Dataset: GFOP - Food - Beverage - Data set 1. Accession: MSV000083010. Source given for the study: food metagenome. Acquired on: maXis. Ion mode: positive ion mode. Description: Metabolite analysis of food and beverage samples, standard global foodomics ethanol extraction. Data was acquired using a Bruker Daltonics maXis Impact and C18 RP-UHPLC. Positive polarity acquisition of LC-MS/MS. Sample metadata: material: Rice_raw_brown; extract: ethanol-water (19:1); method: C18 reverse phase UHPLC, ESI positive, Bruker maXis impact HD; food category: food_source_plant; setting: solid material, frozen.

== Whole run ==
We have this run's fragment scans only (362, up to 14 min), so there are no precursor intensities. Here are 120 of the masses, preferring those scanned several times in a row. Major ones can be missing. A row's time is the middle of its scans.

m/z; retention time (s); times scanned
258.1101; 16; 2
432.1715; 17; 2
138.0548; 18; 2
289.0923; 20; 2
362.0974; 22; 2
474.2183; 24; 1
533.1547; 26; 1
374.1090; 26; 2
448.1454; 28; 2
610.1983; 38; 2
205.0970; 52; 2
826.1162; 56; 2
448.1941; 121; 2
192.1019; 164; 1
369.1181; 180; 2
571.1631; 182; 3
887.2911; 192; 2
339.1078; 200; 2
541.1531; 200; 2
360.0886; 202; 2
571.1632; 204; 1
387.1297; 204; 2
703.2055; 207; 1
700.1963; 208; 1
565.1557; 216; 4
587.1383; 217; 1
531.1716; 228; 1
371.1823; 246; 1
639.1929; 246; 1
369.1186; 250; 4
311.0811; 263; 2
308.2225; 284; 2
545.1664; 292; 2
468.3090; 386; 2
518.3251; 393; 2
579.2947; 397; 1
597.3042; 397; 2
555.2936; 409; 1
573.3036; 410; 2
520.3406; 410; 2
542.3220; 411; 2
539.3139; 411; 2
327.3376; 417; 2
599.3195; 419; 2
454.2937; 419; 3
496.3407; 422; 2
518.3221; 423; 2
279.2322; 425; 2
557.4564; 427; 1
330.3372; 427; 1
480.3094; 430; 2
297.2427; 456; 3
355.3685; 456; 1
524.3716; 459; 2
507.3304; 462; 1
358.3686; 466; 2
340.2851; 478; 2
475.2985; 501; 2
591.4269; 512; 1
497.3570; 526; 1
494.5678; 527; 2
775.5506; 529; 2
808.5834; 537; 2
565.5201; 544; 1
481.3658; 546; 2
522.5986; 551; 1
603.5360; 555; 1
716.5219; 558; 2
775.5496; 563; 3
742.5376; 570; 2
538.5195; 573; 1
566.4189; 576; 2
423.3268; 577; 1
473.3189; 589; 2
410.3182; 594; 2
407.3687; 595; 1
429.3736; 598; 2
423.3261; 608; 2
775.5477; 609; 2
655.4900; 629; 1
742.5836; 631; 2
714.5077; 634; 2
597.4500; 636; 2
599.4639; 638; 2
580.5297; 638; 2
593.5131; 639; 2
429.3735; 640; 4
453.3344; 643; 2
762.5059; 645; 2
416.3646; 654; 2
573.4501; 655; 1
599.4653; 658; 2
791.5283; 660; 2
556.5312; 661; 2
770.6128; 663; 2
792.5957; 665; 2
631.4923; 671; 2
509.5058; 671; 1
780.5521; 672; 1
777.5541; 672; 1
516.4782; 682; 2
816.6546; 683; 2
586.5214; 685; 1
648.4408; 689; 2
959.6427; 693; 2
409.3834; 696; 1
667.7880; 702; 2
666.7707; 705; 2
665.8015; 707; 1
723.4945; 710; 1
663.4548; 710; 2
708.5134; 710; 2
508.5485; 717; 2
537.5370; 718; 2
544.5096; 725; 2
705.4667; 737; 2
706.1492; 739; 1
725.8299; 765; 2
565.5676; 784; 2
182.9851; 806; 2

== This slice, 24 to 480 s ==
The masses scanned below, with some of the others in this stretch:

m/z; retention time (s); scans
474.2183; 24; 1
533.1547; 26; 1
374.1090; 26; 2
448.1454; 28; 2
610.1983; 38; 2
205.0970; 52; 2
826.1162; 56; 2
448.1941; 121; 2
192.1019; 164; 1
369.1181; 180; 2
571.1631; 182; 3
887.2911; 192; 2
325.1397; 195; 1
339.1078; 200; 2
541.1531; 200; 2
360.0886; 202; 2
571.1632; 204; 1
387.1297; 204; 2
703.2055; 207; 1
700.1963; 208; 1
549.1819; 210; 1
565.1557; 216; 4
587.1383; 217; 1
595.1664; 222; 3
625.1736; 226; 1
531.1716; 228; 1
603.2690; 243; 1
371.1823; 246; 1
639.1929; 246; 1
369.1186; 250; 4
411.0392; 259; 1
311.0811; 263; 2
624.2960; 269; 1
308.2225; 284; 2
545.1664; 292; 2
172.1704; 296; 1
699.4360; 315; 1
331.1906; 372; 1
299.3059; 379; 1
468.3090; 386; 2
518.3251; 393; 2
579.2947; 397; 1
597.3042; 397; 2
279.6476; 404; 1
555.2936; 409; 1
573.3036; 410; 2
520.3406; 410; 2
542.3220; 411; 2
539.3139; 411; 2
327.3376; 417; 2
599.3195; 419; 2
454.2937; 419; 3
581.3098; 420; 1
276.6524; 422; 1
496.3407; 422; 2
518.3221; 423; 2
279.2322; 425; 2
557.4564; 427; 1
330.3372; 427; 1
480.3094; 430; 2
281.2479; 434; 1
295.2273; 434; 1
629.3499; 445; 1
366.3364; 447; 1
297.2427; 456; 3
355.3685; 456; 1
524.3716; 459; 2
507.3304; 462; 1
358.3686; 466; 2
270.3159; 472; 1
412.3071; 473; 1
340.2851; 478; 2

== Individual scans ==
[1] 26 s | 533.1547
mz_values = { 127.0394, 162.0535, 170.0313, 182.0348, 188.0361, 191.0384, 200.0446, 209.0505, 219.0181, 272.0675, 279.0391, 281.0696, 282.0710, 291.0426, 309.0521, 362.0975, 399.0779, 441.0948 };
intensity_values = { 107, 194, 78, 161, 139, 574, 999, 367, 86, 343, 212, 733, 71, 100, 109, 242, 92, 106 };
Neutral losses: C12H20O10 to 209.0505. By mass alone: 127.0394 C6H7O3+.

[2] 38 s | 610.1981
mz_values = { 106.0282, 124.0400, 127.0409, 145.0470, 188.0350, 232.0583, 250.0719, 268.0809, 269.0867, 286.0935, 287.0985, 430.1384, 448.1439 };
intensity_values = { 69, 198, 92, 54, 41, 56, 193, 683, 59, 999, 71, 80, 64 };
Neutral losses: C12H20O10 to 286.0935. By mass alone: 124.0400 C6H6NO2+.

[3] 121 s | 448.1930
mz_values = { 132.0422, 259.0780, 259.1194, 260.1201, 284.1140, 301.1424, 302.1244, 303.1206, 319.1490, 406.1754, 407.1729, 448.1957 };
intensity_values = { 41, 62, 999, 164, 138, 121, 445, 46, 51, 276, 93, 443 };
Tentatively NC1=NC2NCC(CNc3ccc(C(=O)NC(CCC(=O)O)C(=O)O)cc3)NC2C(=O)N1 (C19H25N7O6, [M+H]+). Confidence 0.58. Class: Carboxylic acids and derivatives.
Candidates for C19H25N7O6 [M+H]+, with the chance of each: NC1=NC2NCC(CNc3ccc(C(=O)NC(CCC(=O)O)C(=O)O)cc3)NC2C(=O)N1 (0.58) | none of these (0.42)
Assigned peaks: 259.0780 = C7H11N6O5+ | 259.1194 = C13H15N4O2+ | 302.1244 = C14H16N5O3+ | 303.1206 = C13H15N6O3+ | 448.1957 = C19H26N7O6+ precursor

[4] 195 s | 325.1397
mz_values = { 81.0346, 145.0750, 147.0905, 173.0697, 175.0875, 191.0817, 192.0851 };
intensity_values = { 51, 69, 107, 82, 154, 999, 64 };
[M+H]+ of C15H20N2O6, probably Quinoxalinedione + 2Methyl +, Cc1cc2[nH]c(=O)c(=O)n(CC(O)C(O)C(O)CO)c2cc1C. Confidence 0.79.
Candidates for C15H20N2O6 [M+H]+, with the chance of each: Quinoxalinedione + 2Methyl +, Cc1cc2[nH]c(=O)c(=O)n(CC(O)C(O)C(O)CO)c2cc1C (0.79) | Cc1cc2[nH]c(=O)c(=O)[nH]c2c(CC(O)C(O)C(O)CO)c1C (0.05) | none of these (0.16)
Assigned peaks: 81.0346 = C5H5O+ | 175.0875 = C10H11N2O+ | 191.0817 = C10H11N2O2+ from *n1c(=O)c(=O)[nH]c2cc(C)c(C)cc21

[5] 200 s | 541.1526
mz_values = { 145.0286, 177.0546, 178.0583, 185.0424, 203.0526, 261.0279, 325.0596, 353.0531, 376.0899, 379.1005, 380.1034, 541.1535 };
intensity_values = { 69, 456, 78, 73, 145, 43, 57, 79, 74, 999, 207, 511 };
Neutral losses: C6H10O5 to 379.1005. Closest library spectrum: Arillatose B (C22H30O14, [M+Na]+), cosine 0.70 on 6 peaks; too weak to name it.

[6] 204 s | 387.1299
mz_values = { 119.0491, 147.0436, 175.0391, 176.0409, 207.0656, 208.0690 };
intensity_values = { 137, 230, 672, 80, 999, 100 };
Ion C17H23O10+, likely [M+H]+ of C17H22O10; structure open. Confidence 0.99. Class: Cinnamic acids and derivatives.
Candidates for C17H22O10 [M+H]+, with the chance of each: COc1cc(C=CC(=O)OCC2OC(O)C(O)C(O)C2O)cc(OC)c1O (0.11) | Sinapoylhexoside, COc1cc(C=CC(=O)OC2OC(CO)C(O)C(O)C2O)cc(OC)c1O (0.10) | none of these (0.79)
Assigned peaks: 119.0491 = C8H7O+ | 147.0436 = C9H7O2+ | 175.0391 = C10H7O3+ | 207.0656 = C11H11O4+

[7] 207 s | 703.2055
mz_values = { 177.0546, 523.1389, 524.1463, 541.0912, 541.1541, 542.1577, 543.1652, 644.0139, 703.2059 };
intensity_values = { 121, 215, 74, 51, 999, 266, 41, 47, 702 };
Tentatively COc1cc(C=CC(=O)OCC2OC(OC3(CO)OC(CO)C(O)C3O)C(O)C(O)C2OC2OC(CO)C(O)C(O)C2O)ccc1O or a related isomer (C28H40O19, [M+Na]+). Confidence 0.51.
Assigned peaks: 177.0546 = C10H9O3+ | 541.1541 = C22H30NaO14+ | 703.2059 = C28H40NaO19+ precursor

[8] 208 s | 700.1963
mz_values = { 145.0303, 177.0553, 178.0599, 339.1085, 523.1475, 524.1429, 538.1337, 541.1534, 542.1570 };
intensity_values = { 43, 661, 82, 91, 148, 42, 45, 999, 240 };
Candidate ion formulas, none certain: C30H35N3NaO15+, score 0.14.

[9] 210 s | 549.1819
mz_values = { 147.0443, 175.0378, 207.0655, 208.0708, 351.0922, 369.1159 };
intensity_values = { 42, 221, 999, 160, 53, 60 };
[M+H]+ of C23H32O15; probably Sibiricose A1, COc1cc(C=CC(=O)OCC2OC(OC3(CO)OC(CO)C(O)C3O)C(O)C(O)C2O)cc(OC)c1O or a near isomer. Confidence 0.72. Class: Cinnamic acids and derivatives.
Assigned peaks: 147.0443 = C9H7O2+ | 207.0655 = C11H11O4+ | 351.0922 = C13H19O11+

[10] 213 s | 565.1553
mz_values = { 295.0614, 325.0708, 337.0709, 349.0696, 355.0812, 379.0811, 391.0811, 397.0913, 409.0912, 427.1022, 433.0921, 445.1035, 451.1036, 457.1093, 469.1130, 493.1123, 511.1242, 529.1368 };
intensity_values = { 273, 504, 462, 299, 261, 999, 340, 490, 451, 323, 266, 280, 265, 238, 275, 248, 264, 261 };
Composition C26H29O14+; not identified further. Confidence 1.00.
Assigned peaks: 295.0614 = C17H11O5+ | 325.0708 = C18H13O6+ | 337.0709 = C19H13O6+ | 355.0812 = C19H15O7+ | 397.0913 = C21H17O8+ | 427.1022 = C22H19O9+ | 433.0921 = C24H17O8+ | 451.1036 = C24H19O9+ | 469.1130 = C24H21O10+ | 493.1123 = C26H21O10+ | 511.1242 = C26H23O11+ (3 H2O lost) | 529.1368 = C26H25O12+ (2 H2O lost)

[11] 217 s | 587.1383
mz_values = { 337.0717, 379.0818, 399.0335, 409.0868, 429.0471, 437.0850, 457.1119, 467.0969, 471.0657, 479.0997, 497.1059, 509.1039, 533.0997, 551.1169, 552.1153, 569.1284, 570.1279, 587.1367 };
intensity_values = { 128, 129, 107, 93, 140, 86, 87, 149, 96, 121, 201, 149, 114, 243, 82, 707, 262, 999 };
[M+Na]+ of C26H28O14; probably Schaftoside, O=c1cc(-c2ccc(O)cc2)oc2c(C3OCC(O)C(O)C3O)c(O)c(C3OC(CO)C(O)C(O)C3O)c(O)c12 or a near isomer. Confidence 0.75.
Candidates for C26H28O14 [M+Na]+, with the chance of each: Schaftoside, O=c1cc(-c2ccc(O)cc2)oc2c(C3OCC(O)C(O)C3O)c(O)c(C3OC(CO)C(O)C(O)C3O)c(O)c12 (0.11) | Apigenin 6-C-glucoside 8-C-arabinoside, O=c1cc(-c2ccc(O)cc2)oc2c(C3OC(CO)C(O)C3O)c(O)c(C3OC(CO)C(O)C(O)C3O)c(O)c12 (0.06) | Isoschaftoside, O=c1cc(-c2ccc(O)cc2)oc2c(C3OC(CO)C(O)C(O)C3O)c(O)c(C3OCC(O)C(O)C3O)c(O)c12 (0.05) | none of these (0.78)
Assigned peaks: 337.0717 = C19H13O6+ | 379.0818 = C21H15O7+ | 399.0335 = C17H12NaO10+ | 429.0471 = C20H13O11+ | 437.0850 = C21H18NaO9+ | 479.0997 = C25H19O10+ | 497.1059 = C23H22NaO11+ (C3H6O3 lost) | 569.1284 = C26H26NaO13+ (H2O lost) | 587.1367 = C26H28NaO14+ precursor

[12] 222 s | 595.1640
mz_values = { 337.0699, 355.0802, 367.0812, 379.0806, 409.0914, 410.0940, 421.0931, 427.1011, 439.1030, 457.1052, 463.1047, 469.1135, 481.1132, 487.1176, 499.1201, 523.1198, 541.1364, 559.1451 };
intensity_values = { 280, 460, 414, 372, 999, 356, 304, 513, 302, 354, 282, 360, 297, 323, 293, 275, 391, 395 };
Ion formula probably C27H31O15+. This scan alone may not settle the call.

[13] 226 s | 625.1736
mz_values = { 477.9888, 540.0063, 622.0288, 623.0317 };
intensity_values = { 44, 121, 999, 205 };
Composition C28H33O16+; not identified further. Much of the strong signal is not assigned to this ion.

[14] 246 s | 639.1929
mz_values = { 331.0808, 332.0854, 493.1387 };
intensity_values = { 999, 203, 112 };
Tentatively Tricin 7-rutinoside, COc1cc(-c2cc(=O)c3c(O)cc(OC4OC(COC5OC(C)C(O)C(O)C5O)C(O)C(O)C4O)cc3o2)cc(OC)c1O or a related isomer (C29H34O16, [M+H]+). Confidence 0.52. Class: Flavonoids.
Candidates for C29H34O16 [M+H]+, with the chance of each: Tricin 7-rutinoside, COc1cc(-c2cc(=O)c3c(O)cc(OC4OC(COC5OC(C)C(O)C(O)C5O)C(O)C(O)C4O)cc3o2)cc(OC)c1O (0.34) | none of these (0.66)
Assigned peaks: 331.0808 = C17H15O7+

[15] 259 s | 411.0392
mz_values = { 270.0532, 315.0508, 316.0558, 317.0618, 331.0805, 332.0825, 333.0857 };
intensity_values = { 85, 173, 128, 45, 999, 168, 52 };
Tentatively Rhamnazin 3-O-sulfate, COc1cc(O)c2c(=O)c(OS(=O)(=O)O)c(-c3ccc(O)c(OC)c3)oc2c1 or a related isomer (C17H14O10S, [M+H]+). Confidence 0.51.
Assigned peaks: 315.0508 = C16H11O7+ (CH4O3S lost) | 331.0805 = C17H15O7+ (SO3 lost)

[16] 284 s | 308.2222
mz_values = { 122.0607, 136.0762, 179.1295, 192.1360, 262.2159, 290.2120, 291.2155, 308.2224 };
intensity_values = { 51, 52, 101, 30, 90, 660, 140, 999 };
Composition C18H30NO3+; not identified further. This scan alone may not settle the call. Confidence 0.97.
Assigned peaks: 122.0607 = C7H8NO+ | 136.0762 = C8H10NO+ | 262.2159 = C17H28NO+ (CH2O2 lost) | 290.2120 = C18H28NO2+ (H2O lost) | 308.2224 = C18H30NO3+ precursor

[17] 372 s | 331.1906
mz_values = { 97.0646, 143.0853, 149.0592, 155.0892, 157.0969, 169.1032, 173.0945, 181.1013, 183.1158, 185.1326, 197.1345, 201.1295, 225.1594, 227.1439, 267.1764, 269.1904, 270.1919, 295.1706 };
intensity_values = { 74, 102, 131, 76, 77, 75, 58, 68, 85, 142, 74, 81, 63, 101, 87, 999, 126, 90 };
Composition C20H27O4+; not identified further. This scan alone may not settle the call. Confidence 0.97.
Assigned peaks: 97.0646 = C6H9O+ | 143.0853 = C11H11+ | 149.0592 = C9H9O2+ | 181.1013 = C14H13+ | 185.1326 = C14H17+ | 227.1439 = C16H19O+ | 269.1904 = C19H25O+ (CH2O3 lost) | 295.1706 = C20H23O2+ (2 H2O lost)

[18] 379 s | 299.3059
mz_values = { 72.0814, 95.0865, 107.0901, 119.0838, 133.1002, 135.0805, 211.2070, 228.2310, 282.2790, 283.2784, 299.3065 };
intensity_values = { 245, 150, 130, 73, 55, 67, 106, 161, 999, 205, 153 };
Tentatively N-(2-aminoethyl)hexadecanamide, CCCCCCCCCCCCCCCC(=O)NCCN or a related isomer (C18H38N2O, [M+H]+). Confidence 0.54.
Assigned peaks: 72.0814 = C4H10N+ | 95.0865 = C7H11+ | 211.2070 = C14H27O+ (C4H12N2 lost) | 282.2790 = C18H36NO+ (NH3 lost) | 299.3065 = C18H39N2O+ precursor

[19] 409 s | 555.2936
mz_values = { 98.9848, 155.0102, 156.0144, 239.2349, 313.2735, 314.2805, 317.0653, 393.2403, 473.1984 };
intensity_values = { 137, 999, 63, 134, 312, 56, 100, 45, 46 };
Probably LPI 16:0, C25H49O12P, as [M+H-H2O]+. Confidence 0.74.
Assigned peaks: 98.9848 = H4O4P+ | 155.0102 = C3H8O5P+ | 313.2735 = C19H37O3+ | 317.0653 = C9H18O10P+ | 393.2403 = C19H38O6P+

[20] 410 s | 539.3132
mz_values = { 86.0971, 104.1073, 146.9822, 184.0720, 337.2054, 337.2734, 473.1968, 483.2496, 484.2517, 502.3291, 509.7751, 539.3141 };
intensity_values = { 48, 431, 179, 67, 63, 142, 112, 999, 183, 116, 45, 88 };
Neutral losses: C4H8 to 483.2496. By mass alone: 104.1073 C5H14NO+. Possible markers: 104.1073 (choline).

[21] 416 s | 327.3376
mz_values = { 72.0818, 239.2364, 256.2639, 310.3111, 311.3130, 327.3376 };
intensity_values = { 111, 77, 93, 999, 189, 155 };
Ion C20H43N2O+, likely [M+H]+ of C20H42N2O; structure open. Confidence 0.99. Class: Fatty Acyls.
Assigned peaks: 72.0818 = C4H10N+ | 239.2364 = C16H31O+ (C4H12N2 lost) | 256.2639 = C16H34NO+ (C4H9N lost) | 310.3111 = C20H40NO+ (NH3 lost) | 327.3376 = C20H43N2O+ precursor

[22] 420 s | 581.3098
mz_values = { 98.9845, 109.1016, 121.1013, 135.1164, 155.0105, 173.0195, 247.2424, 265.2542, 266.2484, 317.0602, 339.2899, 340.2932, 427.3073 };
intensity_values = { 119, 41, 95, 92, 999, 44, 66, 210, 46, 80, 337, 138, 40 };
Tentatively the lipid LPI 18:1 (C27H51O12P, [M+H-H2O]+). Confidence 0.54.
Assigned peaks: 98.9845 = H4O4P+ | 109.1016 = C8H13+ | 121.1013 = C9H13+ | 135.1164 = C10H15+ | 155.0105 = C3H8O5P+ | 247.2424 = C18H31+ | 265.2542 = C18H33O+ | 339.2899 = C21H39O3+ | 427.3073 = C24H43O6+

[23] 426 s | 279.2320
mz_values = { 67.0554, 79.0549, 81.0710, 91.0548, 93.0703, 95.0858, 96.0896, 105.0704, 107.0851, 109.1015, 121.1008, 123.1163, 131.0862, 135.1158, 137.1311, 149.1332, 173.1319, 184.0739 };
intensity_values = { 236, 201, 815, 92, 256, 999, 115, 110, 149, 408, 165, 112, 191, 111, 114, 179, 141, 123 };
Probably FA 18:3, C18H30O2, as [M+H]+. Confidence 0.81.
Assigned peaks: 79.0549 = C6H7+ | 81.0710 = C6H9+ | 91.0548 = C7H7+ | 93.0703 = C7H9+ | 95.0858 = C7H11+ | 105.0704 = C8H9+ | 107.0851 = C8H11+ | 109.1015 = C8H13+ | 121.1008 = C9H13+ | 123.1163 = C9H15+ | 131.0862 = C10H11+ | 149.1332 = C11H17+

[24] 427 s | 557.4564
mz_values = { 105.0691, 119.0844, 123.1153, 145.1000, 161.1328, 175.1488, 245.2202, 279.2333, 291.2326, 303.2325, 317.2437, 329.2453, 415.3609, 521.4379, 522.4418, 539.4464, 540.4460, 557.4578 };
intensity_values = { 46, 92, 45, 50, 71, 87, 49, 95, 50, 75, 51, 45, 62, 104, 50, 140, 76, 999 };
Elutes with scan 23, and the two masses fit one molecule, C18H30O2, as [M+H]+ there and [2M+H]+ here. The ion is then C36H61O4+.
Assigned peaks: 105.0691 = C8H9+ | 161.1328 = C12H17+ | 175.1488 = C13H19+ | 279.2333 = C18H31O2+ | 291.2326 = C19H31O2+ | 303.2325 = C20H31O2+ | 521.4379 = C36H57O2+ (2 H2O lost) | 539.4464 = C36H59O3+ (H2O lost) | 557.4578 = C36H61O4+ precursor

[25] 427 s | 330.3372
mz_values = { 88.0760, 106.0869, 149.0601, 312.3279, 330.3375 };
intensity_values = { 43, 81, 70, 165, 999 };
Composition C20H44NO2+; not identified further. Confidence 1.00.
Assigned peaks: 88.0760 = C4H10NO+ | 106.0869 = C4H12NO2+ | 312.3279 = C20H42NO+ (H2O lost) | 330.3375 = C20H44NO2+ precursor

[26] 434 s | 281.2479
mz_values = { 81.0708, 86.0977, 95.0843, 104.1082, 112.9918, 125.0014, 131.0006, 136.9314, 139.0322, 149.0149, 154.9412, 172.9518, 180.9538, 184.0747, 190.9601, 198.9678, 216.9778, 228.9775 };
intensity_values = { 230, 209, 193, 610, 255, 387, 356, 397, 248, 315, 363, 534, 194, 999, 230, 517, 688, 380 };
By mass alone: 81.0708 C6H9+.

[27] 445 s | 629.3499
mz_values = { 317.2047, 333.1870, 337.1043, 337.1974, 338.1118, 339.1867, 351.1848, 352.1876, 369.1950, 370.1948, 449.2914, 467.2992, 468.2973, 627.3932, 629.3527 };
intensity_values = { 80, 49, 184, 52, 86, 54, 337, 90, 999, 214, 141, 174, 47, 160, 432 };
Ion formula probably C30H54NaO12+. This scan alone may not settle the call.

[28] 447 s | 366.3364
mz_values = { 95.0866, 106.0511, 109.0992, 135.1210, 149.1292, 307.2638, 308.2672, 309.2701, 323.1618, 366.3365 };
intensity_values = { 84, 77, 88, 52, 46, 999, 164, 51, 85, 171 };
Ion formula probably C21H45NNaO2+. Another ion of the same compound would help confirm this.

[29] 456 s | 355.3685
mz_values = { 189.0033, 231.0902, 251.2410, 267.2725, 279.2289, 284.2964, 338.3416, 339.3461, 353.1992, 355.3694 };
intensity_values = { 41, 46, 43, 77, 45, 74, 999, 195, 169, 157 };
Ion C22H47N2O+, likely [M+H]+ of C22H46N2O; structure open. Confidence 0.87. Class: Fatty Acyls.
Assigned peaks: 284.2964 = C18H38NO+ (C4H9N lost) | 338.3416 = C22H44NO+ (NH3 lost) | 355.3694 = C22H47N2O+ precursor

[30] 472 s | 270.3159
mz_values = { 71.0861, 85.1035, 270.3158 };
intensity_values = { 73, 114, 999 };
Composition C18H40N+; not identified further.

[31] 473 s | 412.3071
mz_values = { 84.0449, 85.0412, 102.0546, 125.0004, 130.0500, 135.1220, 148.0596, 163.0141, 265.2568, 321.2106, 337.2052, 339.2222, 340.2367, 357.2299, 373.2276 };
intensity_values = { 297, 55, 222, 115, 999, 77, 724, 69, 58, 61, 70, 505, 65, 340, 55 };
Ion formula probably C23H42NO5+. This scan alone may not settle the call.

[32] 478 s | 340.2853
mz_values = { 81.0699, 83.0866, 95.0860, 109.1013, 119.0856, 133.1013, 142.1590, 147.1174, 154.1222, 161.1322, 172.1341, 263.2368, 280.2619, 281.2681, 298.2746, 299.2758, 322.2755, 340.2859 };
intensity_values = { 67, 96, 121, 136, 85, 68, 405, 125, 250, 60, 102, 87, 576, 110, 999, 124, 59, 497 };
Ion C20H38NO3+, likely [M+H]+ of C20H37NO3; structure open. Confidence 0.78.
Assigned peaks: 81.0699 = C6H9+ | 83.0866 = C6H11+ | 95.0860 = C7H11+ | 109.1013 = C8H13+ | 119.0856 = C9H11+ | 133.1013 = C10H13+ | 142.1590 = C9H20N+ | 147.1174 = C11H15+ | 154.1222 = C9H16NO+ | 161.1322 = C12H17+ | 172.1341 = C9H18NO2+ | 263.2368 = C18H31O+ (C2H7NO2 lost) | 298.2746 = C18H36NO2+ (C2H2O lost) | 322.2755 = C20H36NO2+ (H2O lost) | 340.2859 = C20H38NO3+ precursor

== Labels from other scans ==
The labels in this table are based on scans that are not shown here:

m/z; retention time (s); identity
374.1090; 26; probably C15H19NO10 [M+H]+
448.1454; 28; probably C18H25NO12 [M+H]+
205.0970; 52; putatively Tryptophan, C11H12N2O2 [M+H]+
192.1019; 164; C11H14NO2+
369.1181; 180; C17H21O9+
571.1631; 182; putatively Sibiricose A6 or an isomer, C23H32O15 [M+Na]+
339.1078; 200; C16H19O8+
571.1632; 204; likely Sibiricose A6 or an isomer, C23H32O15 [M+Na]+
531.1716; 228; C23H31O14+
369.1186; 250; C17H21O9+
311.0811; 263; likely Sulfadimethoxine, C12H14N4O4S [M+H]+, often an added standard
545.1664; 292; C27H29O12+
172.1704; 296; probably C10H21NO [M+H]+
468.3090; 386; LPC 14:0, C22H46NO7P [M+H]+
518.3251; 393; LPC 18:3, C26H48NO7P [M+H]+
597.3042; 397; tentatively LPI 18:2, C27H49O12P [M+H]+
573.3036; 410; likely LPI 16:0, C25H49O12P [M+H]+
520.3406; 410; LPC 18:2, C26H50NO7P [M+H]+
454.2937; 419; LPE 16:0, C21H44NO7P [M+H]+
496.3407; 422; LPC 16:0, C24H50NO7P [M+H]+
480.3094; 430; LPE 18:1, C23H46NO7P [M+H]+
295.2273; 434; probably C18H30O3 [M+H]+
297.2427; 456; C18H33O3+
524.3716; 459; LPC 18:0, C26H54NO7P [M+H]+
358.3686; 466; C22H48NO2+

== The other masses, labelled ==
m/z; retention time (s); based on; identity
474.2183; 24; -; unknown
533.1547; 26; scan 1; unknown
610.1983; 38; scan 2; unknown
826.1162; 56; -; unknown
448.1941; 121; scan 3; tentatively NC1=NC2NCC(CNc3ccc(C(=O)NC(CCC(=O)O)C(=O)O)cc3)NC2C(=O)N1, C19H25N7O6 [M+H]+
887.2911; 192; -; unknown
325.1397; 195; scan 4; likely Quinoxalinedione + 2Methyl +, C15H20N2O6 [M+H]+
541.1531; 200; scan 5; unknown
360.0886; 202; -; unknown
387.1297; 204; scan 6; probably C17H22O10 [M+H]+
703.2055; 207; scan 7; tentatively COc1cc(C=CC(=O)OCC2OC(OC3(CO)OC(CO)C(O)C3O)C(O)C(O)C2OC2OC(CO)C(O)C(O)C2O)ccc1O or an isomer, C28H40O19 [M+Na]+
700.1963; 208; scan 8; unknown
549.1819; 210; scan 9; likely Sibiricose A1 or an isomer, C23H32O15 [M+H]+
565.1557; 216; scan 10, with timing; probably [M+H]+ of the molecule that gives 587.1383 (likely Schaftoside or an isomer)
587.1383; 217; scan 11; likely Schaftoside or an isomer, C26H28O14 [M+Na]+
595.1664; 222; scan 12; tentatively C27H31O15+
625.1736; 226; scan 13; probably C28H33O16+ (the spectrum may be mixed)
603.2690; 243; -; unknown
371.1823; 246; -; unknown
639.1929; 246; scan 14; tentatively Tricin 7-rutinoside or an isomer, C29H34O16 [M+H]+
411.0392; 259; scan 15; tentatively Rhamnazin 3-O-sulfate or an isomer, C17H14O10S [M+H]+
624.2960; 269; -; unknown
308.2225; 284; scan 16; probably C18H30NO3+
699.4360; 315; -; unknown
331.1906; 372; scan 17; probably C20H27O4+
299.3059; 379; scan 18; tentatively N-(2-aminoethyl)hexadecanamide or an isomer, C18H38N2O [M+H]+, usually a lab contaminant
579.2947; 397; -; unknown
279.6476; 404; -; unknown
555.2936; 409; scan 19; likely LPI 16:0, C25H49O12P [M+H-H2O]+
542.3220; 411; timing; probably [M+Na]+ of the molecule that gives 520.3406 (LPC 18:2)
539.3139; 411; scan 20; unknown
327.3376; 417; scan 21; probably C20H42N2O [M+H]+
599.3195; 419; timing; probably [M+H]+ of the molecule that gives 581.3098 (tentatively LPI 18:1)
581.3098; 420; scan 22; tentatively LPI 18:1, C27H51O12P [M+H-H2O]+
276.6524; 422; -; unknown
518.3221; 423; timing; probably [M+Na]+ of the molecule that gives 496.3407 (LPC 16:0)
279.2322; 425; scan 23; likely FA 18:3, C18H30O2 [M+H]+
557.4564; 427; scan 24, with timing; probably [2M+H]+ of the molecule that gives 279.2322 (likely FA 18:3)
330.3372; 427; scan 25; C20H44NO2+
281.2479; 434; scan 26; unknown
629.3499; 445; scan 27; tentatively C30H54NaO12+
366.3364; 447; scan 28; tentatively C21H45NNaO2+
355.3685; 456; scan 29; probably C22H46N2O [M+H]+
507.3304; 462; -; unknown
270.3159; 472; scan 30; probably C18H40N+
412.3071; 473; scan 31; tentatively C23H42NO5+
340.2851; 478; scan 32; probably C20H37NO3 [M+H]+

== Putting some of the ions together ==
- At 217 s, 2 masses probably come from one molecule, likely Schaftoside or an isomer (C26H28O14): 587.1383 [M+Na]+ and 565.1557 [M+H]+.
- At 410 s, 2 masses probably come from one molecule, LPC 18:2 (C26H50NO7P): 520.3406 [M+H]+ and 542.3220 [M+Na]+.
- At 420 s, 2 masses probably come from one molecule, tentatively LPI 18:1 (C27H51O12P): 581.3098 [M+H-H2O]+ and 599.3195 [M+H]+.
- At 422 s, 2 masses probably come from one molecule, LPC 16:0 (C24H50NO7P): 496.3407 [M+H]+ and 518.3221 [M+Na]+.
- At 425 s, 2 masses probably come from one molecule, likely FA 18:3 (C18H30O2): 279.2322 [M+H]+ and 557.4564 [2M+H]+.